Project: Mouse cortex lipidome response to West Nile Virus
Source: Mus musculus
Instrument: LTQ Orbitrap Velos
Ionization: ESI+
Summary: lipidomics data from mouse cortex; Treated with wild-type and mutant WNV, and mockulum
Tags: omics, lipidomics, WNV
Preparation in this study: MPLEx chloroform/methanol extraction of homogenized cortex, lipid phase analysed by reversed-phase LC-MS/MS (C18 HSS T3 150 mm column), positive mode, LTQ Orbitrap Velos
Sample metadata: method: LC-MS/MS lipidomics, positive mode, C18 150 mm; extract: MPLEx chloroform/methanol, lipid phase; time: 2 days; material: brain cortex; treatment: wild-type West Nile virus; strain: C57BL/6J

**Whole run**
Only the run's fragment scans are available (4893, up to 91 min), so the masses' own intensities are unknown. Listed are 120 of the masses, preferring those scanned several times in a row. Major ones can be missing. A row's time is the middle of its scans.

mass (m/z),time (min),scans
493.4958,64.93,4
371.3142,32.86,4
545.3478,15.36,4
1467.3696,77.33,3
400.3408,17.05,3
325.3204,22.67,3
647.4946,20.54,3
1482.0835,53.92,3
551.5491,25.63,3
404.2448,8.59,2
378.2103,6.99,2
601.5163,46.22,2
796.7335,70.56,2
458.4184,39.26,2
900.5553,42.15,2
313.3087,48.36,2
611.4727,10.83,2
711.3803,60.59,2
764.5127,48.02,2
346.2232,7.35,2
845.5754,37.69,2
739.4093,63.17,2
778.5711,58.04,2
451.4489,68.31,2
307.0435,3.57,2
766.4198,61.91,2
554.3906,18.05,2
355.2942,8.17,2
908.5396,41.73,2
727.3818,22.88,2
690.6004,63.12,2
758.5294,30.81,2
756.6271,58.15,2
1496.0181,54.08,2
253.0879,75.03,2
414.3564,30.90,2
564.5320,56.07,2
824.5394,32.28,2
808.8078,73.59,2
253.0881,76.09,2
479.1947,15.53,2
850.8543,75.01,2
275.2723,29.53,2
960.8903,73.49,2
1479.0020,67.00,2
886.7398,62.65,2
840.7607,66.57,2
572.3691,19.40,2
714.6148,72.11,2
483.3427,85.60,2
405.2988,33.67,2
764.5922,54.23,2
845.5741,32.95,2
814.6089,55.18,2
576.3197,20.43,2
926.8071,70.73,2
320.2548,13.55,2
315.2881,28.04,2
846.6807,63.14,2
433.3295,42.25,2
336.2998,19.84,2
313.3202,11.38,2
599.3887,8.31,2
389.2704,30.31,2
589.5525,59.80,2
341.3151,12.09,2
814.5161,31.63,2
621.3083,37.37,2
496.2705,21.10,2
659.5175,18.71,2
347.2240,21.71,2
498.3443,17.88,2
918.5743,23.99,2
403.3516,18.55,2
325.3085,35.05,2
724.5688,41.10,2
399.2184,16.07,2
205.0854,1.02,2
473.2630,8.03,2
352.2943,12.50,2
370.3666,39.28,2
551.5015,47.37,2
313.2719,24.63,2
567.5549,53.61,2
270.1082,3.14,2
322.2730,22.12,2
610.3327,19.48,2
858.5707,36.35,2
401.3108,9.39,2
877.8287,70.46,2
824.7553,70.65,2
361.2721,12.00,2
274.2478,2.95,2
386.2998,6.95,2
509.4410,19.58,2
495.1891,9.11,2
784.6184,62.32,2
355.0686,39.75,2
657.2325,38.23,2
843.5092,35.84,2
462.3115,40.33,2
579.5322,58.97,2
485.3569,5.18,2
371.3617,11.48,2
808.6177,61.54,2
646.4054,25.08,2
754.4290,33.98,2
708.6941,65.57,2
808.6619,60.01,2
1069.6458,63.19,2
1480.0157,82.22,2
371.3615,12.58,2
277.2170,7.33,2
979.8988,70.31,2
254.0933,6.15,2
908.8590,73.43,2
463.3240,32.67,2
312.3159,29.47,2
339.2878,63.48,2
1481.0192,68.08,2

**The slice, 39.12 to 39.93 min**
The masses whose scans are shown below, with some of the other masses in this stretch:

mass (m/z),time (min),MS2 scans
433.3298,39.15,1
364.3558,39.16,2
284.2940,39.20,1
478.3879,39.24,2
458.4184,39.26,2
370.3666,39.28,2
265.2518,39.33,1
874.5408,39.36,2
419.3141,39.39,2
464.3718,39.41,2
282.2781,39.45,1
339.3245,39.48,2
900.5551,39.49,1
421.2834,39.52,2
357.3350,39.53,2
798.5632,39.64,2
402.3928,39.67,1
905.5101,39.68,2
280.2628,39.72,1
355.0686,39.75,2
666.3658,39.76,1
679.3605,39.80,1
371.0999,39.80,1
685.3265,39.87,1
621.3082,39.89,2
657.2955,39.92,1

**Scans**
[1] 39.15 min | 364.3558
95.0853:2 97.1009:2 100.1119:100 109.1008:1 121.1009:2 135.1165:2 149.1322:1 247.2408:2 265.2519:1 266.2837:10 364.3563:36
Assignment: Composition C24H46NO+; not identified further.
Peak formulas, by exact mass:
  364.3563 = C24H46NO+ precursor
  266.2837 = C18H36N+ (C6H10O lost)
  100.1119 = C6H14N+

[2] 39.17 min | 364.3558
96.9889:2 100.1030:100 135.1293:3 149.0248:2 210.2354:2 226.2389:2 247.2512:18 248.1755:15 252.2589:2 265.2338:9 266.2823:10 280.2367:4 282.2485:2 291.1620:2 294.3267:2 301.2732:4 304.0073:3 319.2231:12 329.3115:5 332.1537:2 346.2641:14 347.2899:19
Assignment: Composition C24H46NO+; not identified further. A better scan would help confirm this. Much of the strong signal is not assigned to this ion.

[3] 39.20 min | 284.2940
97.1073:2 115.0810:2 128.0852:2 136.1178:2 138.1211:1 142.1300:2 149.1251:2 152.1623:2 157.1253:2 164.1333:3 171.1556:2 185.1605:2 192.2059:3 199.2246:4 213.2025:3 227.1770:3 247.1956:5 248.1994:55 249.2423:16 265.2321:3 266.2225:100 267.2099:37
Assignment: Best ion formula, uncertain: C18H38NO+. A better scan would help confirm this. Much of the strong signal is not assigned to this ion.

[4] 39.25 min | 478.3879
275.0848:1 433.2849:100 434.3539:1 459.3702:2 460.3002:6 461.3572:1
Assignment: Best ion formula, uncertain: C29H52NO4+. A better scan would help confirm this. Much of the strong signal is not assigned to this ion.

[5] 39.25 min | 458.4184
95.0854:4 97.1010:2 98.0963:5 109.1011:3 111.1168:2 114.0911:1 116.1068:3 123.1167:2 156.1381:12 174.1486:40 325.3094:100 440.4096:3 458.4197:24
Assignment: Ion C27H56NO4+, likely [M+H]+ of C27H55NO4; structure open.
Candidates for C27H55NO4 [M+H]+, with the chance of each:
  CCCCCCCCCCCCCCCCCC(=O)OC(C)CN(CC(C)O)CC(C)O (in silico) 0.10
  not listed 0.90
Peak formulas, by exact mass:
  458.4197 = C27H56NO4+ precursor
  325.3094 = C21H41O2+
  174.1486 = C9H20NO2+
  156.1381 = C9H18NO+
  98.0963 = C6H12N+

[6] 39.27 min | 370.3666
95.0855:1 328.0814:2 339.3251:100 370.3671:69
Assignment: Composition C23H48NO2+; not identified further.
Peak formulas, by exact mass:
  370.3671 = C23H48NO2+ precursor
  339.3251 = C22H43O2+ (CH5N lost)

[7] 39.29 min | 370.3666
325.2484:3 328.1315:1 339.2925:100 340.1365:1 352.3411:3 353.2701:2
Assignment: Composition C23H48NO2+; not identified further. A better scan would help confirm this. Much of the strong signal is not assigned to this ion.

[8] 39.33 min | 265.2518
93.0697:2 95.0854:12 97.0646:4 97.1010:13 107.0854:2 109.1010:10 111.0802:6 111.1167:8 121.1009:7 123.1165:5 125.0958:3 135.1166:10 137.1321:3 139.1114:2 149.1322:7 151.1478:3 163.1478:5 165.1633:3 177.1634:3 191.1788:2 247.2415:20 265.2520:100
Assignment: Composition C18H33O+; not identified further. Likely class: Fatty Acyls.
Peak formulas, by exact mass:
  265.2520 = C18H33O+ precursor
  247.2415 = C18H31+ (H2O lost)
  191.1788 = C14H23+ (C4H10O lost)
  177.1634 = C13H21+ (C5H12O lost)
  165.1633 = C12H21+
  163.1478 = C12H19+
  151.1478 = C11H19+
  149.1322 = C11H17+
  139.1114 = C9H15O+
  137.1321 = C10H17+
  135.1166 = C10H15+
  125.0958 = C8H13O+
  123.1165 = C9H15+
  121.1009 = C9H13+
  111.1167 = C8H15+
  111.0802 = C7H11O+
  109.1010 = C8H13+
  107.0854 = C8H11+
  97.1010 = C7H13+
  97.0646 = C6H9O+
  95.0854 = C7H11+
  93.0697 = C7H9+

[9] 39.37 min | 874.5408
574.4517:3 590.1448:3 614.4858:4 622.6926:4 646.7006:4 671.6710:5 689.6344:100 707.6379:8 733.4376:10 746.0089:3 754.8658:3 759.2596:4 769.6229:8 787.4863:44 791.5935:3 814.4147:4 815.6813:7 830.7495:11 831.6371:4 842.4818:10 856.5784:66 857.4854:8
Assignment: Best ion formula, uncertain: C45H81NO13P+. Another ion of the same compound would help confirm this. Much of the strong signal is not assigned to this ion.

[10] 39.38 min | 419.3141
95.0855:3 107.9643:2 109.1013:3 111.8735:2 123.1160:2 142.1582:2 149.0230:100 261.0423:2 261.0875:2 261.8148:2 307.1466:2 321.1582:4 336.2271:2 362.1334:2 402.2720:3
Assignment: Composition C26H43O4+; not identified further. Likely class: Benzene and substituted derivatives.
Candidates for C26H42O4 [M+H]+, with the chance of each:
  Diisononyl phthalate, CC(C)CCCCCCOC(=O)c1ccccc1C(=O)OCCCCCCC(C)C 0.09
  Octyl decyl phthalate, CCCCCCCCCCOC(=O)c1ccccc1C(=O)OCCCCCCCC 0.06
  1-O-dodecyl 2-O-(4-methylpentyl) benzene-1,2-dicarboxylate, CCCCCCCCCCCCOC(=O)c1ccccc1C(=O)OCCCC(C)C 0.04
  Dinonyl phthalate, CCCCCCCCCOC(=O)c1ccccc1C(=O)OCCCCCCCCC 0.04
  Di(2-nonyl) phthalate, CCCCCCCC(C)OC(=O)c1ccccc1C(=O)OC(C)CCCCCCC 0.03
  not listed 0.74
Peak formulas, by exact mass:
  149.0230 = C8H5O3+

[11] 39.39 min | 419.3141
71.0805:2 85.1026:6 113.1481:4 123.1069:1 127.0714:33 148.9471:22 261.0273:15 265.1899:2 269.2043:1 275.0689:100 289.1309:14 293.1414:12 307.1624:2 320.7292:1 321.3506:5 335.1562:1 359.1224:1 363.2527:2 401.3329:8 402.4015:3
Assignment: Composition C26H43O4+; not identified further. A better scan would help confirm this. Much of the strong signal is not assigned to this ion.

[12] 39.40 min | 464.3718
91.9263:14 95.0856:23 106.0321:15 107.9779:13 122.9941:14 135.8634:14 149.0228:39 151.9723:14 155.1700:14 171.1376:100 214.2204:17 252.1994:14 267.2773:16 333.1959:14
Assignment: Composition C28H50NO4+; not identified further.
Peak formulas, by exact mass:
  171.1376 = C10H19O2+
  149.0228 = C8H5O3+
  95.0856 = C7H11+

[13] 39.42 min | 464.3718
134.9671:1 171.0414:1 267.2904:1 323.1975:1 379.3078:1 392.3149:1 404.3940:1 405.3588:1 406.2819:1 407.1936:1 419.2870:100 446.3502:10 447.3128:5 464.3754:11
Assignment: Composition C28H50NO4+; not identified further. A better scan would help confirm this. Much of the strong signal is not assigned to this ion.

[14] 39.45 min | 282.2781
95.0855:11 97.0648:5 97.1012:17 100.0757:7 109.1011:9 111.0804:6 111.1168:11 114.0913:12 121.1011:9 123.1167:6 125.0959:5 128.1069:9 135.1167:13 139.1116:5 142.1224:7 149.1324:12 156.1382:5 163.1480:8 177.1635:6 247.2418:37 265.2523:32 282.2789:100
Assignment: A weak lead: FA 18:1 amide, C18H35NO, [M+H]+.
Peak formulas, by exact mass:
  282.2789 = C18H36NO+ precursor
  265.2523 = C18H33O+ (NH3 lost)
  247.2418 = C18H31+ (H2O + NH3 lost)
  156.1382 = C9H18NO+
  149.1324 = C11H17+
  142.1224 = C8H16NO+
  139.1116 = C9H15O+
  135.1167 = C10H15+
  128.1069 = C7H14NO+
  125.0959 = C8H13O+
  123.1167 = C9H15+
  121.1011 = C9H13+
  114.0913 = C6H12NO+
  111.1168 = C8H15+
  111.0804 = C7H11O+
  109.1011 = C8H13+
  100.0757 = C5H10NO+
  97.1012 = C7H13+
  97.0648 = C6H9O+
  95.0855 = C7H11+

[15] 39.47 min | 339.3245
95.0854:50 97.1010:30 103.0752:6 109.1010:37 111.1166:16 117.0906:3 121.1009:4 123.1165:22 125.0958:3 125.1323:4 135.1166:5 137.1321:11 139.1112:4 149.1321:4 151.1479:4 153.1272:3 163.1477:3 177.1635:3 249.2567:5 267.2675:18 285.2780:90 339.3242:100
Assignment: Composition C22H43O2+; not identified further.
Peak formulas, by exact mass:
  339.3242 = C22H43O2+ precursor
  285.2780 = C18H37O2+ (C4H6 lost)
  267.2675 = C18H35O+ (C4H8O lost)
  249.2567 = C18H33+ (C4H10O2 lost)
  151.1479 = C11H19+
  139.1112 = C9H15O+
  137.1321 = C10H17+
  135.1166 = C10H15+
  125.1323 = C9H17+
  123.1165 = C9H15+
  121.1009 = C9H13+
  111.1166 = C8H15+
  109.1010 = C8H13+
  103.0752 = C5H11O2+
  97.1010 = C7H13+
  95.0854 = C7H11+

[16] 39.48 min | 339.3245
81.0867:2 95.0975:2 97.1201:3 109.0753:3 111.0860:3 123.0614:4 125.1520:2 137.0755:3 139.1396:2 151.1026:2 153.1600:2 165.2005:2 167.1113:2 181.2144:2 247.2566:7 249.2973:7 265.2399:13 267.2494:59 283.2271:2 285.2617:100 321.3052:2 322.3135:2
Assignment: Composition C22H43O2+; not identified further. A better scan would help confirm this. Much of the strong signal is not assigned to this ion.

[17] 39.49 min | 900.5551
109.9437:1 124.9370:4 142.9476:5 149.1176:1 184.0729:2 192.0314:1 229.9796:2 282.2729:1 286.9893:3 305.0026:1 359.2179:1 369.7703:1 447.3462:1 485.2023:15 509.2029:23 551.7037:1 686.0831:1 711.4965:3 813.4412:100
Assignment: Best ion formula, uncertain: C47H83NO13P+. Another ion of the same compound would help confirm this.

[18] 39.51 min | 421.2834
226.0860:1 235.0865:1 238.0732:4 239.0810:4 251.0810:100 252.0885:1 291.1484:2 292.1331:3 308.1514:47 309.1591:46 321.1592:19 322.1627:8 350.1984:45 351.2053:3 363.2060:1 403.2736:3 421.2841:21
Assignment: Ion C27H37N2O2+, likely [M+H]+ of C27H36N2O2; structure open. Likely class: Anthracenes.
Candidates for C27H36N2O2 [M+H]+, with the chance of each:
  1-(2-ethylhexylamino)-4-(pentylamino)anthracene-9,10-dione, CCCCCNc1ccc(NCC(CC)CCCC)c2c1C(=O)c1ccccc1C2=O 0.10
  CCCCCCCCNc1ccc(NCCCCC)c2c1C(=O)c1ccccc1C2=O (in silico) 0.09
  CCCCC(CC)CNc1ccc(NCCC(C)C)c2c1C(=O)c1ccccc1C2=O 0.09
  not listed 0.72
Peak formulas, by exact mass:
  421.2841 = C27H37N2O2+ precursor
  350.1984 = C22H26N2O2+•
  321.1592 = C20H21N2O2+
  309.1591 = C19H21N2O2+
  308.1514 = C19H20N2O2+•
  251.0810 = C15H11N2O2+

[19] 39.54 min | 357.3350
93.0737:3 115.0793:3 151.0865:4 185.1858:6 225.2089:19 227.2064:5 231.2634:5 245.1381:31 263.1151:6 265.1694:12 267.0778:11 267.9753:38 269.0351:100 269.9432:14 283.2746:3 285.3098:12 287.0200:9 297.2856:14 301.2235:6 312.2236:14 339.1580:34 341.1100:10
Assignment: Best ion formula, uncertain: C22H45O3+. Another ion of the same compound would help confirm this.

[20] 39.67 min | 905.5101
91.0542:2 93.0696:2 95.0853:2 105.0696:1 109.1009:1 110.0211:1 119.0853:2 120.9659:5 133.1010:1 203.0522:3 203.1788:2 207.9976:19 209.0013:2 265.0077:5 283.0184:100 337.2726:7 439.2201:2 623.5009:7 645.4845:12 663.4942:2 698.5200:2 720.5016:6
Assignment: Ion C47H79NaO13P+, likely [M+Na]+ of C47H79O13P; structure open.
Peak formulas, by exact mass:
  337.2726 = C21H37O3+
  283.0184 = C6H13NaO9P+
  265.0077 = C6H11NaO8P+

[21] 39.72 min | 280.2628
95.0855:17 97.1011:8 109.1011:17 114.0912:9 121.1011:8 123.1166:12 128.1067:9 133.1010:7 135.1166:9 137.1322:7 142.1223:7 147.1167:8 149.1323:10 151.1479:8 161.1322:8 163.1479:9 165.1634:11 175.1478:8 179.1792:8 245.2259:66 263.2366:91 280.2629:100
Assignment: Composition C18H34NO+; not identified further.
Peak formulas, by exact mass:
  280.2629 = C18H34NO+ precursor
  263.2366 = C18H31O+ (NH3 lost)
  245.2259 = C18H29+ (H2O + NH3 lost)
  179.1792 = C13H23+
  165.1634 = C12H21+
  163.1479 = C12H19+
  151.1479 = C11H19+
  149.1323 = C11H17+
  147.1167 = C11H15+
  142.1223 = C8H16NO+
  137.1322 = C10H17+
  135.1166 = C10H15+
  133.1010 = C10H13+
  128.1067 = C7H14NO+
  123.1166 = C9H15+
  121.1011 = C9H13+
  114.0912 = C6H12NO+
  109.1011 = C8H13+
  97.1011 = C7H13+
  95.0855 = C7H11+

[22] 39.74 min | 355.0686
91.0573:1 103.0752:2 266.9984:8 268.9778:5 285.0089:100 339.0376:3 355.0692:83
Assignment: Likely siloxane background ion.

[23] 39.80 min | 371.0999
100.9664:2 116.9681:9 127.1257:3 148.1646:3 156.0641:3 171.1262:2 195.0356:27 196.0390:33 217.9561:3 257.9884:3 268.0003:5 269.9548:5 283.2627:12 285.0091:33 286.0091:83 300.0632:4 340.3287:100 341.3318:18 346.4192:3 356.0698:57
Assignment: Likely siloxane background ion. A better scan would help confirm this.

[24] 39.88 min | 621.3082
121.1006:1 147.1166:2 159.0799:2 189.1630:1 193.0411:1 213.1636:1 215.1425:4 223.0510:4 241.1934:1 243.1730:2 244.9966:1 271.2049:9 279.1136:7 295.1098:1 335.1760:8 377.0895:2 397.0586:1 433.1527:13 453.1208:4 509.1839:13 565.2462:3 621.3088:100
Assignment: Ion C33H51O7P2+, likely [M+H]+ of C33H50O7P2; structure open. Likely class: Benzene and substituted derivatives.
Peak formulas, by exact mass:
  621.3088 = C33H51O7P2+ precursor
  565.2462 = C29H43O7P2+ (C4H8 lost)
  509.1839 = C25H35O7P2+
  453.1208 = C21H27O7P2+
  433.1527 = C19H31O7P2+
  397.0586 = C17H19O7P2+
  377.0895 = C15H23O7P2+
  335.1760 = C19H28O3P+
  279.1136 = C15H20O3P+
  271.2049 = C19H27O+
  244.9966 = C5H11O7P2+
  243.1730 = C17H23O+
  223.0510 = C11H12O3P+
  215.1425 = C15H19O+
  213.1636 = C16H21+
  189.1630 = C14H21+
  159.0799 = C11H11O+
  147.1166 = C11H15+
  121.1006 = C9H13+

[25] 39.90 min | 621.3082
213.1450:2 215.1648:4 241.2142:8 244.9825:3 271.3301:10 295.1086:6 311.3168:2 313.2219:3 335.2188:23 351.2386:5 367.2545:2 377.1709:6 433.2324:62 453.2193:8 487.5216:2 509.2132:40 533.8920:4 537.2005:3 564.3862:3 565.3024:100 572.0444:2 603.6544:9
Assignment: Composition C33H51O7P2+; not identified further. A better scan would help confirm this.

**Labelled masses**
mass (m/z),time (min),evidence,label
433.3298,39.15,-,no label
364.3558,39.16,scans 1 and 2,C24H46NO+
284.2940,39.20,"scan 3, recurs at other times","tentatively C18H38NO+ (the spectrum may be mixed) (perhaps background, or a peak's tail)"
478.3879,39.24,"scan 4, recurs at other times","tentatively C29H52NO4+ (the spectrum may be mixed) (perhaps background, or a peak's tail)"
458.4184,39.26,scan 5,probably C27H55NO4 [M+H]+
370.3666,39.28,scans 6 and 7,C23H48NO2+
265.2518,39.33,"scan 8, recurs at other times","C18H33O+ (perhaps background, or a peak's tail)"
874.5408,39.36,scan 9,tentatively C45H81NO13P+ (the spectrum may be mixed)
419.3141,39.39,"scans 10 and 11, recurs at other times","C26H43O4+ (perhaps background, or a peak's tail)"
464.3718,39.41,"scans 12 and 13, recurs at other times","C28H50NO4+ (perhaps background, or a peak's tail)"
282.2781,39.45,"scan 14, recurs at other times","tentatively FA 18:1 amide, C18H35NO [M+H]+, usually a lab contaminant (perhaps background, or a peak's tail)"
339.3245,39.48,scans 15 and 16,C22H43O2+
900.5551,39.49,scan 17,tentatively C47H83NO13P+
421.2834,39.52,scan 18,probably C27H36N2O2 [M+H]+
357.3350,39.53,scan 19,tentatively C22H45O3+
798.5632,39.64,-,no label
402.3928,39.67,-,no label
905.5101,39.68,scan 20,probably C47H79O13P [M+Na]+
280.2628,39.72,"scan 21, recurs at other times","C18H34NO+ (perhaps background, or a peak's tail)"
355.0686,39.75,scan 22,probably a siloxane background ion
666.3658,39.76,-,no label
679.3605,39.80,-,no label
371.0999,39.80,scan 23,probably a siloxane background ion
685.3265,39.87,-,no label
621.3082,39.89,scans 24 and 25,probably C33H50O7P2 [M+H]+
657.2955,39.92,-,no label